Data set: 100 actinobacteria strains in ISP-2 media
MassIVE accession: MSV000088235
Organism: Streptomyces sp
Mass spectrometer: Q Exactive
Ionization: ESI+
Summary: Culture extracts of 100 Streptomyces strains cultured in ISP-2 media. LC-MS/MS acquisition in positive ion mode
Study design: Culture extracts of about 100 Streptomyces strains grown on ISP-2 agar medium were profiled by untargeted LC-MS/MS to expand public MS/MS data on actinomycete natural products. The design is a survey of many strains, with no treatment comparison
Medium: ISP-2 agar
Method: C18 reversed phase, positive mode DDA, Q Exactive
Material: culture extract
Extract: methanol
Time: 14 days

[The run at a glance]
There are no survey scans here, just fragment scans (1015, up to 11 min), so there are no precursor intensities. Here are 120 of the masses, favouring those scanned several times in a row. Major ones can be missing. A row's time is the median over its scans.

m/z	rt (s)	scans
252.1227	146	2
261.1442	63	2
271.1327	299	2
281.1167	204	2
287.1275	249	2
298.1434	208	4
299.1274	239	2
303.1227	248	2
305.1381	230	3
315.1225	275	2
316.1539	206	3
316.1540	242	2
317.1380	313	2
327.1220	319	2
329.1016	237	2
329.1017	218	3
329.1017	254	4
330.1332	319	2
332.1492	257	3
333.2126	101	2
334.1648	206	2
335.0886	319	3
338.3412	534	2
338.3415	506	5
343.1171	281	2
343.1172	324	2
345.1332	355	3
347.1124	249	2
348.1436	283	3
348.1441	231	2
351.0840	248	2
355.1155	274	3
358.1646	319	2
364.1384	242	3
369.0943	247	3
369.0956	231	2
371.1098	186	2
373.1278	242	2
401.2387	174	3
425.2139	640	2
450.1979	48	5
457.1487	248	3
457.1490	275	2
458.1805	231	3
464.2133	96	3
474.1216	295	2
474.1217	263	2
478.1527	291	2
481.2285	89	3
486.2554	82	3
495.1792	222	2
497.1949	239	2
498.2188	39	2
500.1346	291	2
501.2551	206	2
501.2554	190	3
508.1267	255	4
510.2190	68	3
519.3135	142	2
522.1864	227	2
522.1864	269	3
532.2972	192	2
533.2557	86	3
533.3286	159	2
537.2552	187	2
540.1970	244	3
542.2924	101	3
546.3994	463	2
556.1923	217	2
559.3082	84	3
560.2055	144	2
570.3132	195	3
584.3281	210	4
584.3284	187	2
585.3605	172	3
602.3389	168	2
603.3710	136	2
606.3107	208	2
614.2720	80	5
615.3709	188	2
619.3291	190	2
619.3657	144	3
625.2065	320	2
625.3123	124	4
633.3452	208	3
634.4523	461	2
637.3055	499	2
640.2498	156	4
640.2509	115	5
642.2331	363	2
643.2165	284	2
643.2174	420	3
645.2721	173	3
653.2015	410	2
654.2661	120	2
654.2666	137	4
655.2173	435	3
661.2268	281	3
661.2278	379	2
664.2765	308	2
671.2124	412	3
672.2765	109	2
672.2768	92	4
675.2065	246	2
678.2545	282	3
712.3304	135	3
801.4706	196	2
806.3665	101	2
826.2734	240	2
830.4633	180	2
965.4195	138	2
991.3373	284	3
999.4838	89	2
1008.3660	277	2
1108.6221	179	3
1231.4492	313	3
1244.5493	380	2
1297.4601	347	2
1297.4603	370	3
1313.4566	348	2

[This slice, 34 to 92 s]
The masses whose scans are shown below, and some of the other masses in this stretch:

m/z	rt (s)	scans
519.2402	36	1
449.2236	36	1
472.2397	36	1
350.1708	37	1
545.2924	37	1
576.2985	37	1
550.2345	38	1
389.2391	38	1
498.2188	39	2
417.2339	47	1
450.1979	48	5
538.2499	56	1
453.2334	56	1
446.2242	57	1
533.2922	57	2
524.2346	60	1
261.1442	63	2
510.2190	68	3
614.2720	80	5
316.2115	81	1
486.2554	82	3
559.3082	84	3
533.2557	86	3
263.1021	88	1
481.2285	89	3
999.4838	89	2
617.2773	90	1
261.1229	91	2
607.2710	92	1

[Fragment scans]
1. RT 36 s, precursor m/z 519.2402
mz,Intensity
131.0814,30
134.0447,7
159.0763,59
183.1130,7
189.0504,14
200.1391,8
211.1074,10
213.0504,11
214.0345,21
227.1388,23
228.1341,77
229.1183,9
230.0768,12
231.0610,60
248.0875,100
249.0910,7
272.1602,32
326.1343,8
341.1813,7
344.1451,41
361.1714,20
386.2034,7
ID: Ion C20H35N6O10+, likely [M+H]+ of C20H34N6O10; structure open.
Assigned peaks: m/z 131.0814 C5H11N2O2+; m/z 134.0447 C4H8NO4+; m/z 159.0763 C6H11N2O3+; m/z 183.1130 C9H15N2O2+; m/z 189.0504 C6H9N2O5+; m/z 200.1391 C9H18N3O2+; m/z 211.1074 C10H15N2O3+; m/z 213.0504 C8H9N2O5+; m/z 214.0345 C8H8NO6+; m/z 227.1388 C11H19N2O3+; m/z 228.1341 C10H18N3O3+; m/z 229.1183 C10H17N2O4+; m/z 230.0768 C8H12N3O5+; m/z 231.0610 C8H11N2O6+; m/z 248.0875 C8H14N3O6+; m/z 272.1602 C12H22N3O4+; m/z 326.1343 C14H20N3O6+; m/z 344.1451 C14H22N3O7+; m/z 361.1714 C14H25N4O7+

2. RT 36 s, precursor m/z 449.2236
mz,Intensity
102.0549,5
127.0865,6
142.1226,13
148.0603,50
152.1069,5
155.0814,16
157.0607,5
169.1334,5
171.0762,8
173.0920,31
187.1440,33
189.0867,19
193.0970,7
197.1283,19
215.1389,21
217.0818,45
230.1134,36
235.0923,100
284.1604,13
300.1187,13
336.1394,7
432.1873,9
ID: Tentative composition C18H33N4O9+.
Assigned peaks: m/z 102.0549 C4H8NO2+; m/z 127.0865 C6H11N2O+; m/z 142.1226 C8H16NO+; m/z 148.0603 C5H10NO4+; m/z 152.1069 C9H14NO+; m/z 155.0814 C7H11N2O2+; m/z 157.0607 C6H9N2O3+; m/z 169.1334 C9H17N2O+; m/z 171.0762 C7H11N2O3+; m/z 173.0920 C7H13N2O3+; m/z 187.1440 C9H19N2O2+; m/z 189.0867 C7H13N2O4+; m/z 193.0970 C10H13N2O2+; m/z 197.1283 C10H17N2O2+; m/z 215.1389 C10H19N2O3+; m/z 217.0818 C8H13N2O5+; m/z 230.1134 C9H16N3O4+; m/z 235.0923 C8H15N2O6+; m/z 284.1604 C13H22N3O4+; m/z 300.1187 C12H18N3O6+; m/z 336.1394 C12H22N3O8+

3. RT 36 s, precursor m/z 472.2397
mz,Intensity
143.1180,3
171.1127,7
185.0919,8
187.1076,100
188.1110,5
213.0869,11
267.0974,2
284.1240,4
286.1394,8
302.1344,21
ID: Ranked ion formulas (unconfirmed): C20H34N5O8+ 0.29. Small ions: 171.1127 C8H15N2O2+.

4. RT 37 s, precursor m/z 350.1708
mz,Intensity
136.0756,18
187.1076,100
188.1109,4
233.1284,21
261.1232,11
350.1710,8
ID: [M+H]+ of C17H23N3O5; a weak lead is Tyr-Pro-Ala, CC(NC(=O)C1CCCN1C(=O)C(N)Cc1ccc(O)cc1)C(=O)O or something close to it.
Assigned peaks: m/z 136.0756 C8H10NO+; m/z 187.1076 C8H15N2O3+; m/z 233.1284 C13H17N2O2+; m/z 261.1232 C14H17N2O3+; m/z 350.1710 C17H24N3O5+ precursor

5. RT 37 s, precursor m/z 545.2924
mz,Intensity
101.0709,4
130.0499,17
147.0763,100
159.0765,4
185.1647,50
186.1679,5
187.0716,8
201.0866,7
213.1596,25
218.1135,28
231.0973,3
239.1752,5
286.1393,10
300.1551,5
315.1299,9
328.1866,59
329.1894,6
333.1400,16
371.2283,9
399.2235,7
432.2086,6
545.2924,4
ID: Tentative composition C23H41N6O9+.
Assigned peaks: m/z 130.0499 C5H8NO3+; m/z 147.0763 C5H11N2O3+; m/z 185.1647 C10H21N2O+; m/z 201.0866 C8H13N2O4+; m/z 213.1596 C11H21N2O2+; m/z 218.1135 C8H16N3O4+; m/z 239.1752 C13H23N2O2+; m/z 286.1393 C12H20N3O5+; m/z 300.1551 C13H22N3O5+; m/z 315.1299 C12H19N4O6+; m/z 328.1866 C15H26N3O5+; m/z 333.1400 C12H21N4O7+; m/z 399.2235 C18H31N4O6+; m/z 432.2086 C17H30N5O8+; m/z 545.2924 C23H41N6O9+ precursor

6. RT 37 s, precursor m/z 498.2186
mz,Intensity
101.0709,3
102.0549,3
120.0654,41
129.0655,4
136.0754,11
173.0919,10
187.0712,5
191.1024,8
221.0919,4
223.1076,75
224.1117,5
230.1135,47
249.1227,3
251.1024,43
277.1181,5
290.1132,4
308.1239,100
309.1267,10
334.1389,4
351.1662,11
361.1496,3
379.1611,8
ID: Ion C21H32N5O9+, likely [M+H]+ of C21H31N5O9; structure open. Class: Polypeptides.
Assigned peaks: m/z 120.0654 C4H10NO3+; m/z 136.0754 C8H10NO+; m/z 173.0919 C7H13N2O3+; m/z 187.0712 C7H11N2O4+; m/z 191.1024 C7H15N2O4+; m/z 221.0919 C11H13N2O3+; m/z 223.1076 C11H15N2O3+; m/z 230.1135 C9H16N3O4+; m/z 251.1024 C12H15N2O4+; m/z 277.1181 C14H17N2O4+; m/z 308.1239 C14H18N3O5+; m/z 379.1611 C17H23N4O6+

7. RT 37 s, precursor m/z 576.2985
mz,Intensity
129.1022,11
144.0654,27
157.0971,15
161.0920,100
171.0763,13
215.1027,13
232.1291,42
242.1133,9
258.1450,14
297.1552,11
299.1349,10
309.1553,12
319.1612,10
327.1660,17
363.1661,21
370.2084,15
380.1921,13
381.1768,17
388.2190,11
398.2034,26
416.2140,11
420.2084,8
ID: Small ions: 171.0763 C7H11N2O3+, 161.0920 C6H13N2O3+, 157.0971 C7H13N2O2+, 144.0654 C6H10NO3+, 129.1022 C6H13N2O+.

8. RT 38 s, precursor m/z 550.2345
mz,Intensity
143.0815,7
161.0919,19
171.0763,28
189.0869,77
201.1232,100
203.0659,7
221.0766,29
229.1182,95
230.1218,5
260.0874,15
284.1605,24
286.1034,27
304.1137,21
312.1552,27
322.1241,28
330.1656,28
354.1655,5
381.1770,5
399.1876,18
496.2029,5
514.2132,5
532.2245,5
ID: Ion C21H36N5O12+, likely [M+H]+ of C21H35N5O12; structure open.
Assigned peaks: m/z 143.0815 C6H11N2O2+; m/z 161.0919 C6H13N2O3+; m/z 171.0763 C7H11N2O3+; m/z 189.0869 C7H13N2O4+; m/z 201.1232 C9H17N2O3+; m/z 203.0659 C7H11N2O5+; m/z 221.0766 C7H13N2O6+; m/z 229.1182 C10H17N2O4+; m/z 260.0874 C9H14N3O6+; m/z 284.1605 C13H22N3O4+; m/z 286.1034 C11H16N3O6+; m/z 304.1137 C11H18N3O7+; m/z 312.1552 C14H22N3O5+; m/z 322.1241 C11H20N3O8+; m/z 330.1656 C14H24N3O6+; m/z 354.1655 C16H24N3O6+; m/z 381.1770 C17H25N4O6+; m/z 399.1876 C17H27N4O7+; m/z 496.2029 C21H30N5O9+; m/z 514.2132 C21H32N5O10+; m/z 532.2245 C21H34N5O11+

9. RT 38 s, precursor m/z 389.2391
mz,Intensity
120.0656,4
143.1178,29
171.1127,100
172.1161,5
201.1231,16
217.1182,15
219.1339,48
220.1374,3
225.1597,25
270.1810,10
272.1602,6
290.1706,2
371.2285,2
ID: Ion C17H33N4O6+, likely [M+H]+ of C17H32N4O6; structure open.
Assigned peaks: m/z 120.0656 C4H10NO3+; m/z 143.1178 C7H15N2O+; m/z 171.1127 C8H15N2O2+; m/z 201.1231 C9H17N2O3+; m/z 217.1182 C9H17N2O4+; m/z 219.1339 C9H19N2O4+; m/z 225.1597 C12H21N2O2+; m/z 270.1810 C13H24N3O3+; m/z 272.1602 C12H22N3O4+

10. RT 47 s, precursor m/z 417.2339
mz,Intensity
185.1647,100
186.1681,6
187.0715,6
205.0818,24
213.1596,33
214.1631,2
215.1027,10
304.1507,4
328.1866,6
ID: Ion C18H33N4O7+, likely [M+H]+ of C18H32N4O7; structure open.
Possible structures for C18H32N4O7 [M+H]+ (probability): CCC(C)C(N)C(=O)NC(C(=O)NC(CC(=O)O)C(=O)NC(C)C(=O)O)C(C)C (in silico) 0.12; CC(C)CC(N)C(=O)NC(C(=O)NC(CC(=O)O)C(=O)NC(C)C(=O)O)C(C)C (in silico) 0.06; other 0.82
Assigned peaks: m/z 185.1647 C10H21N2O+; m/z 187.0715 C7H11N2O4+; m/z 205.0818 C7H13N2O5+; m/z 213.1596 C11H21N2O2+; m/z 215.1027 C9H15N2O4+; m/z 328.1866 C15H26N3O5+

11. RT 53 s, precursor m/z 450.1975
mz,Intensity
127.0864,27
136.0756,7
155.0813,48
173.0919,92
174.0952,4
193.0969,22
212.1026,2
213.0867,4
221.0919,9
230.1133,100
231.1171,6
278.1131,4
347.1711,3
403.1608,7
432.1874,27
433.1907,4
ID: Ion C20H28N5O7+, likely [M+H]+ of C20H27N5O7; structure open. Class: Polypeptides.
Possible structures for C20H27N5O7 [M+H]+ (probability): NCC(=O)NC(Cc1ccc(O)cc1)C(=O)NCC(=O)N1CCCC1C(=O)NCC(=O)O (in silico) 0.14; other 0.86
Assigned peaks: m/z 127.0864 C6H11N2O+; m/z 136.0756 C8H10NO+; m/z 155.0813 C7H11N2O2+; m/z 173.0919 C7H13N2O3+; m/z 193.0969 C10H13N2O2+; m/z 221.0919 C11H13N2O3+; m/z 230.1133 C9H16N3O4+; m/z 278.1131 C13H16N3O4+; m/z 403.1608 C19H23N4O6+; m/z 432.1874 C20H26N5O6+

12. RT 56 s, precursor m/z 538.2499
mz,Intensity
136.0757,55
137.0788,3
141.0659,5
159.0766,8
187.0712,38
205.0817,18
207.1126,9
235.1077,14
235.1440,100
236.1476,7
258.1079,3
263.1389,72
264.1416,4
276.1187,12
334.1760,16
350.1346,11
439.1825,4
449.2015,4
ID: Tentative composition C22H37N5NaO9+. This ion alone may not settle the call.
Assigned peaks: m/z 136.0757 C8H10NO+; m/z 141.0659 C6H9N2O2+; m/z 159.0766 C6H11N2O3+; m/z 187.0712 C7H11N2O4+; m/z 205.0817 C7H13N2O5+; m/z 207.1126 C11H15N2O2+; m/z 235.1077 C12H15N2O3+; m/z 235.1440 C13H19N2O2+; m/z 263.1389 C14H19N2O3+; m/z 276.1187 C10H18N3O6+

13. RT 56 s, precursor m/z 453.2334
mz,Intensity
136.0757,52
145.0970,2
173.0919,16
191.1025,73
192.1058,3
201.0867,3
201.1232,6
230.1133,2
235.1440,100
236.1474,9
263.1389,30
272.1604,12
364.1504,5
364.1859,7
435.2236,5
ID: Ion C21H33N4O7+, likely [M+H]+ of C21H32N4O7; structure open.
Assigned peaks: m/z 136.0757 C8H10NO+; m/z 173.0919 C7H13N2O3+; m/z 191.1025 C7H15N2O4+; m/z 201.1232 C9H17N2O3+; m/z 235.1440 C13H19N2O2+; m/z 263.1389 C14H19N2O3+; m/z 272.1604 C12H22N3O4+; m/z 364.1504 C17H22N3O6+; m/z 364.1859 C18H26N3O5+; m/z 435.2236 C21H31N4O6+

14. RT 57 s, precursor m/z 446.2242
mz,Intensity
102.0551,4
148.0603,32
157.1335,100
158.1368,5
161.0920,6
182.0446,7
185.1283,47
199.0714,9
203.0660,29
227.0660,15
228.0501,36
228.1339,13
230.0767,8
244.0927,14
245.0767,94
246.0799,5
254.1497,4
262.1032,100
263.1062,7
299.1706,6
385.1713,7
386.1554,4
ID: Ion C18H32N5O8+, likely [M+H]+ of C18H31N5O8; structure open. Class: Polypeptides.
Assigned peaks: m/z 102.0551 C4H8NO2+; m/z 148.0603 C5H10NO4+; m/z 157.1335 C8H17N2O+; m/z 161.0920 C6H13N2O3+; m/z 182.0446 C8H8NO4+; m/z 185.1283 C9H17N2O2+; m/z 199.0714 C8H11N2O4+; m/z 203.0660 C7H11N2O5+; m/z 227.0660 C9H11N2O5+; m/z 228.0501 C9H10NO6+; m/z 228.1339 C10H18N3O3+; m/z 230.0767 C8H12N3O5+; m/z 244.0927 C9H14N3O5+; m/z 245.0767 C9H13N2O6+; m/z 262.1032 C9H16N3O6+; m/z 385.1713 C16H25N4O7+; m/z 386.1554 C16H24N3O8+

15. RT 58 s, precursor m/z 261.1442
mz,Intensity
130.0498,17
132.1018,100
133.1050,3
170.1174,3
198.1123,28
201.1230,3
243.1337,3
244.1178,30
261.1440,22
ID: [M+H]+ of C11H20N2O5; a weak lead is gamma-Glutamylleucine, CC(C)CC(NC(=O)CCC(N)C(=O)O)C(=O)O or something close to it. Class: Carboxylic acids and derivatives.
Assigned peaks: m/z 130.0498 C5H8NO3+; m/z 132.1018 C6H14NO2+; m/z 198.1123 C10H16NO3+; m/z 244.1178 C11H18NO5+; m/z 261.1440 C11H21N2O5+ precursor

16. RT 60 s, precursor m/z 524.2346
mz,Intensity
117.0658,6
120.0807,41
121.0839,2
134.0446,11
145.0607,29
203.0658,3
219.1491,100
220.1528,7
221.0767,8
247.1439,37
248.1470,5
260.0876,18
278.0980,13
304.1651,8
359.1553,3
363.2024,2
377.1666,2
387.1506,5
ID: Ion C23H34N5O9+, likely [M+H]+ of C23H33N5O9; structure open.
Assigned peaks: m/z 117.0658 C4H9N2O2+; m/z 120.0807 C8H10N+; m/z 134.0446 C4H8NO4+; m/z 145.0607 C5H9N2O3+; m/z 219.1491 C13H19N2O+; m/z 221.0767 C7H13N2O6+; m/z 247.1439 C14H19N2O2+; m/z 260.0876 C9H14N3O6+; m/z 278.0980 C9H16N3O7+; m/z 304.1651 C16H22N3O3+; m/z 387.1506 C15H23N4O8+

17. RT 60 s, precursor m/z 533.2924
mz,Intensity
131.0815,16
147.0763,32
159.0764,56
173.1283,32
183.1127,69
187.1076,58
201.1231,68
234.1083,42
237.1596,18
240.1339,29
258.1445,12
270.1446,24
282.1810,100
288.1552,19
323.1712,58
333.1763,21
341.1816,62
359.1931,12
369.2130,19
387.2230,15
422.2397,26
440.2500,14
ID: Ion C22H41N6O9+, likely [M+H]+ of C22H40N6O9; structure open.
Assigned peaks: m/z 131.0815 C5H11N2O2+; m/z 147.0763 C5H11N2O3+; m/z 159.0764 C6H11N2O3+; m/z 173.1283 C8H17N2O2+; m/z 183.1127 C9H15N2O2+; m/z 187.1076 C8H15N2O3+; m/z 201.1231 C9H17N2O3+; m/z 234.1083 C8H16N3O5+; m/z 237.1596 C13H21N2O2+; m/z 240.1339 C11H18N3O3+; m/z 258.1445 C11H20N3O4+; m/z 270.1446 C12H20N3O4+; m/z 282.1810 C14H24N3O3+; m/z 288.1552 C12H22N3O5+; m/z 333.1763 C13H25N4O6+; m/z 359.1931 C15H27N4O6+; m/z 387.2230 C17H31N4O6+; m/z 440.2500 C20H34N5O6+

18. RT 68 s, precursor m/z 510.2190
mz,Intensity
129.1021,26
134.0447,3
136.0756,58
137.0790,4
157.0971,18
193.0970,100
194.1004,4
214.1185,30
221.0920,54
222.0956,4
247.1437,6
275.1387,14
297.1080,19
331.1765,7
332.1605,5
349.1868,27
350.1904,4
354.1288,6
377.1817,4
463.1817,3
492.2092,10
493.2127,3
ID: Ion C22H32N5O9+, likely [M+H]+ of C22H31N5O9; structure open. Class: Polypeptides.
Possible structures for C22H31N5O9 [M+H]+ (probability): CC(C)C(NC(=O)CN)C(=O)NCC(=O)NC(Cc1ccc(O)cc1)C(=O)NC(CC(=O)O)C(=O)O (in silico) 0.11; other 0.89
Assigned peaks: m/z 129.1021 C6H13N2O+; m/z 136.0756 C8H10NO+; m/z 157.0971 C7H13N2O2+; m/z 193.0970 C10H13N2O2+; m/z 214.1185 C9H16N3O3+; m/z 221.0920 C11H13N2O3+; m/z 247.1437 C14H19N2O2+; m/z 275.1387 C15H19N2O3+; m/z 297.1080 C13H17N2O6+; m/z 331.1765 C17H23N4O3+; m/z 332.1605 C17H22N3O4+; m/z 354.1288 C15H20N3O7+; m/z 492.2092 C22H30N5O8+

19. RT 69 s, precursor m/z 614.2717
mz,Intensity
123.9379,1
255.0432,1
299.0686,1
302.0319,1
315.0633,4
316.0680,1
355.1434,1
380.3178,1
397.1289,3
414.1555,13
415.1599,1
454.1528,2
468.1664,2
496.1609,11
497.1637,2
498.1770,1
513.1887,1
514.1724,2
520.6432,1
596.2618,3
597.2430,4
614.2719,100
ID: Mass differences fit H2O to 596.2618.

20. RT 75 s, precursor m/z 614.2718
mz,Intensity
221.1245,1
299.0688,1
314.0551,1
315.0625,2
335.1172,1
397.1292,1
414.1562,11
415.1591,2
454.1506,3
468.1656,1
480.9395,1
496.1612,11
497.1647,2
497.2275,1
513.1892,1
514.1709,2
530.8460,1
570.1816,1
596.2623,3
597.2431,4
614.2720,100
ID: Ranked ion formulas (unconfirmed): C31H40N3O10+ 0.21. Mass differences fit H2O to 596.2623.

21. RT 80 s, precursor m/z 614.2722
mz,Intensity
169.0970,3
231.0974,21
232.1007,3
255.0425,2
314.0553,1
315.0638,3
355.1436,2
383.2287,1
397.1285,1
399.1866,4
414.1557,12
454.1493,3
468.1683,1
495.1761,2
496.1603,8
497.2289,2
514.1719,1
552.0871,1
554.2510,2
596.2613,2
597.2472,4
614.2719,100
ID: Ranked ion formulas (unconfirmed): C29H37FN7O7+ 0.84; C32H36N7O6+ 0.16. If right, neutral C29H36FN7O7, [M+H]+. Assuming C29H37FN7O7+: assigned ions: 597.2472 C29H34FN6O7+, 596.2613 C29H35FN7O6+, 554.2510 C27H33FN7O5+, 514.1719 C24H25FN5O7+, 496.1603 C24H23FN5O6+, 495.1761 C24H24FN6O5+, 454.1493 C17H21FN7O7+, 231.0974 C9H15N2O5+, 169.0970 C8H13N2O2+. Mass differences fit NH3 to 597.2472, H2O to 596.2613.

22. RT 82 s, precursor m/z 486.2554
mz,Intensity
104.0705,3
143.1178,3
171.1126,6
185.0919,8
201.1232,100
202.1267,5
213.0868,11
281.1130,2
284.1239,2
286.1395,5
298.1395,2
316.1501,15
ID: Ion C21H36N5O8+, likely [M+H]+ of C21H35N5O8; structure open.
Assigned peaks: m/z 171.1126 C8H15N2O2+; m/z 185.0919 C8H13N2O3+; m/z 201.1232 C9H17N2O3+; m/z 213.0868 C9H13N2O4+; m/z 286.1395 C12H20N3O5+; m/z 316.1501 C13H22N3O6+

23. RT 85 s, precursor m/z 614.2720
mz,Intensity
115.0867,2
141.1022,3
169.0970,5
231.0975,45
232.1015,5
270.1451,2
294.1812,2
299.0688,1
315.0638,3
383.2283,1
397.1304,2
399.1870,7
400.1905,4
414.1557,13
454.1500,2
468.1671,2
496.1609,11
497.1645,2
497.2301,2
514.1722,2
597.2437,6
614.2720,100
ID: Small ions: 169.0970 C8H13N2O2+, 141.1022 C7H13N2O+.

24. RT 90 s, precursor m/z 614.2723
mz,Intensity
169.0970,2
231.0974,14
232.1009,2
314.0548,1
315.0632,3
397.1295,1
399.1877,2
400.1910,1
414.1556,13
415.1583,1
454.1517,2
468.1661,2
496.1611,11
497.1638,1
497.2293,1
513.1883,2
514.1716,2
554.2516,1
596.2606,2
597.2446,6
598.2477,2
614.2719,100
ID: Formula only (level 4): C29H36FN7O7, [M+H]+.
Assigned peaks: m/z 169.0970 C8H13N2O2+; m/z 231.0974 C9H15N2O5+; m/z 454.1517 C22H21FN5O5+; m/z 496.1611 C24H23FN5O6+; m/z 513.1883 C24H26FN6O6+; m/z 514.1716 C24H25FN5O7+; m/z 554.2516 C27H33FN7O5+; m/z 596.2606 C29H35FN7O6+; m/z 597.2446 C29H34FN6O7+; m/z 614.2719 C29H37FN7O7+ precursor

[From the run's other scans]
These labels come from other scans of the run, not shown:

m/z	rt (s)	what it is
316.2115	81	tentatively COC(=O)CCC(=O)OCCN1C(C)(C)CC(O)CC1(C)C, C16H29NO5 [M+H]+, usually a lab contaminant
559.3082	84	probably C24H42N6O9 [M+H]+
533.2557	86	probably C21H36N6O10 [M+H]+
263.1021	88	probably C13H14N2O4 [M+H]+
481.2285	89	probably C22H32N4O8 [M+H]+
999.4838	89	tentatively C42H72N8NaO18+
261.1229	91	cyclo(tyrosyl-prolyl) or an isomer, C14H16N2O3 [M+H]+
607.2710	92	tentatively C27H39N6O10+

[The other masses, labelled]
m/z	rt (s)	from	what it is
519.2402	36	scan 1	probably C20H34N6O10 [M+H]+
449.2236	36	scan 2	tentatively C18H33N4O9+
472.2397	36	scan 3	unlabelled
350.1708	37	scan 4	tentatively Tyr-Pro-Ala or an isomer, C17H23N3O5 [M+H]+
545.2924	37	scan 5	tentatively C23H41N6O9+
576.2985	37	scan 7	unlabelled
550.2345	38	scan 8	probably C21H35N5O12 [M+H]+
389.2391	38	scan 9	probably C17H32N4O6 [M+H]+
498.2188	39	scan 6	probably C21H31N5O9 [M+H]+
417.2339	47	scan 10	probably C18H32N4O7 [M+H]+
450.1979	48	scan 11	probably C20H27N5O7 [M+H]+
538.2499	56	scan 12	tentatively C22H37N5NaO9+
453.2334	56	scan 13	probably C21H32N4O7 [M+H]+
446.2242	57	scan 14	probably C18H31N5O8 [M+H]+
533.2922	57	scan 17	probably C22H40N6O9 [M+H]+
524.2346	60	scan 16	probably C23H33N5O9 [M+H]+
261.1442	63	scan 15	tentatively gamma-Glutamylleucine or an isomer, C11H20N2O5 [M+H]+
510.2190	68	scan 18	probably C22H31N5O9 [M+H]+
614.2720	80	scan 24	probably C29H36FN7O7 [M+H]+
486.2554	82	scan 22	probably C21H35N5O8 [M+H]+
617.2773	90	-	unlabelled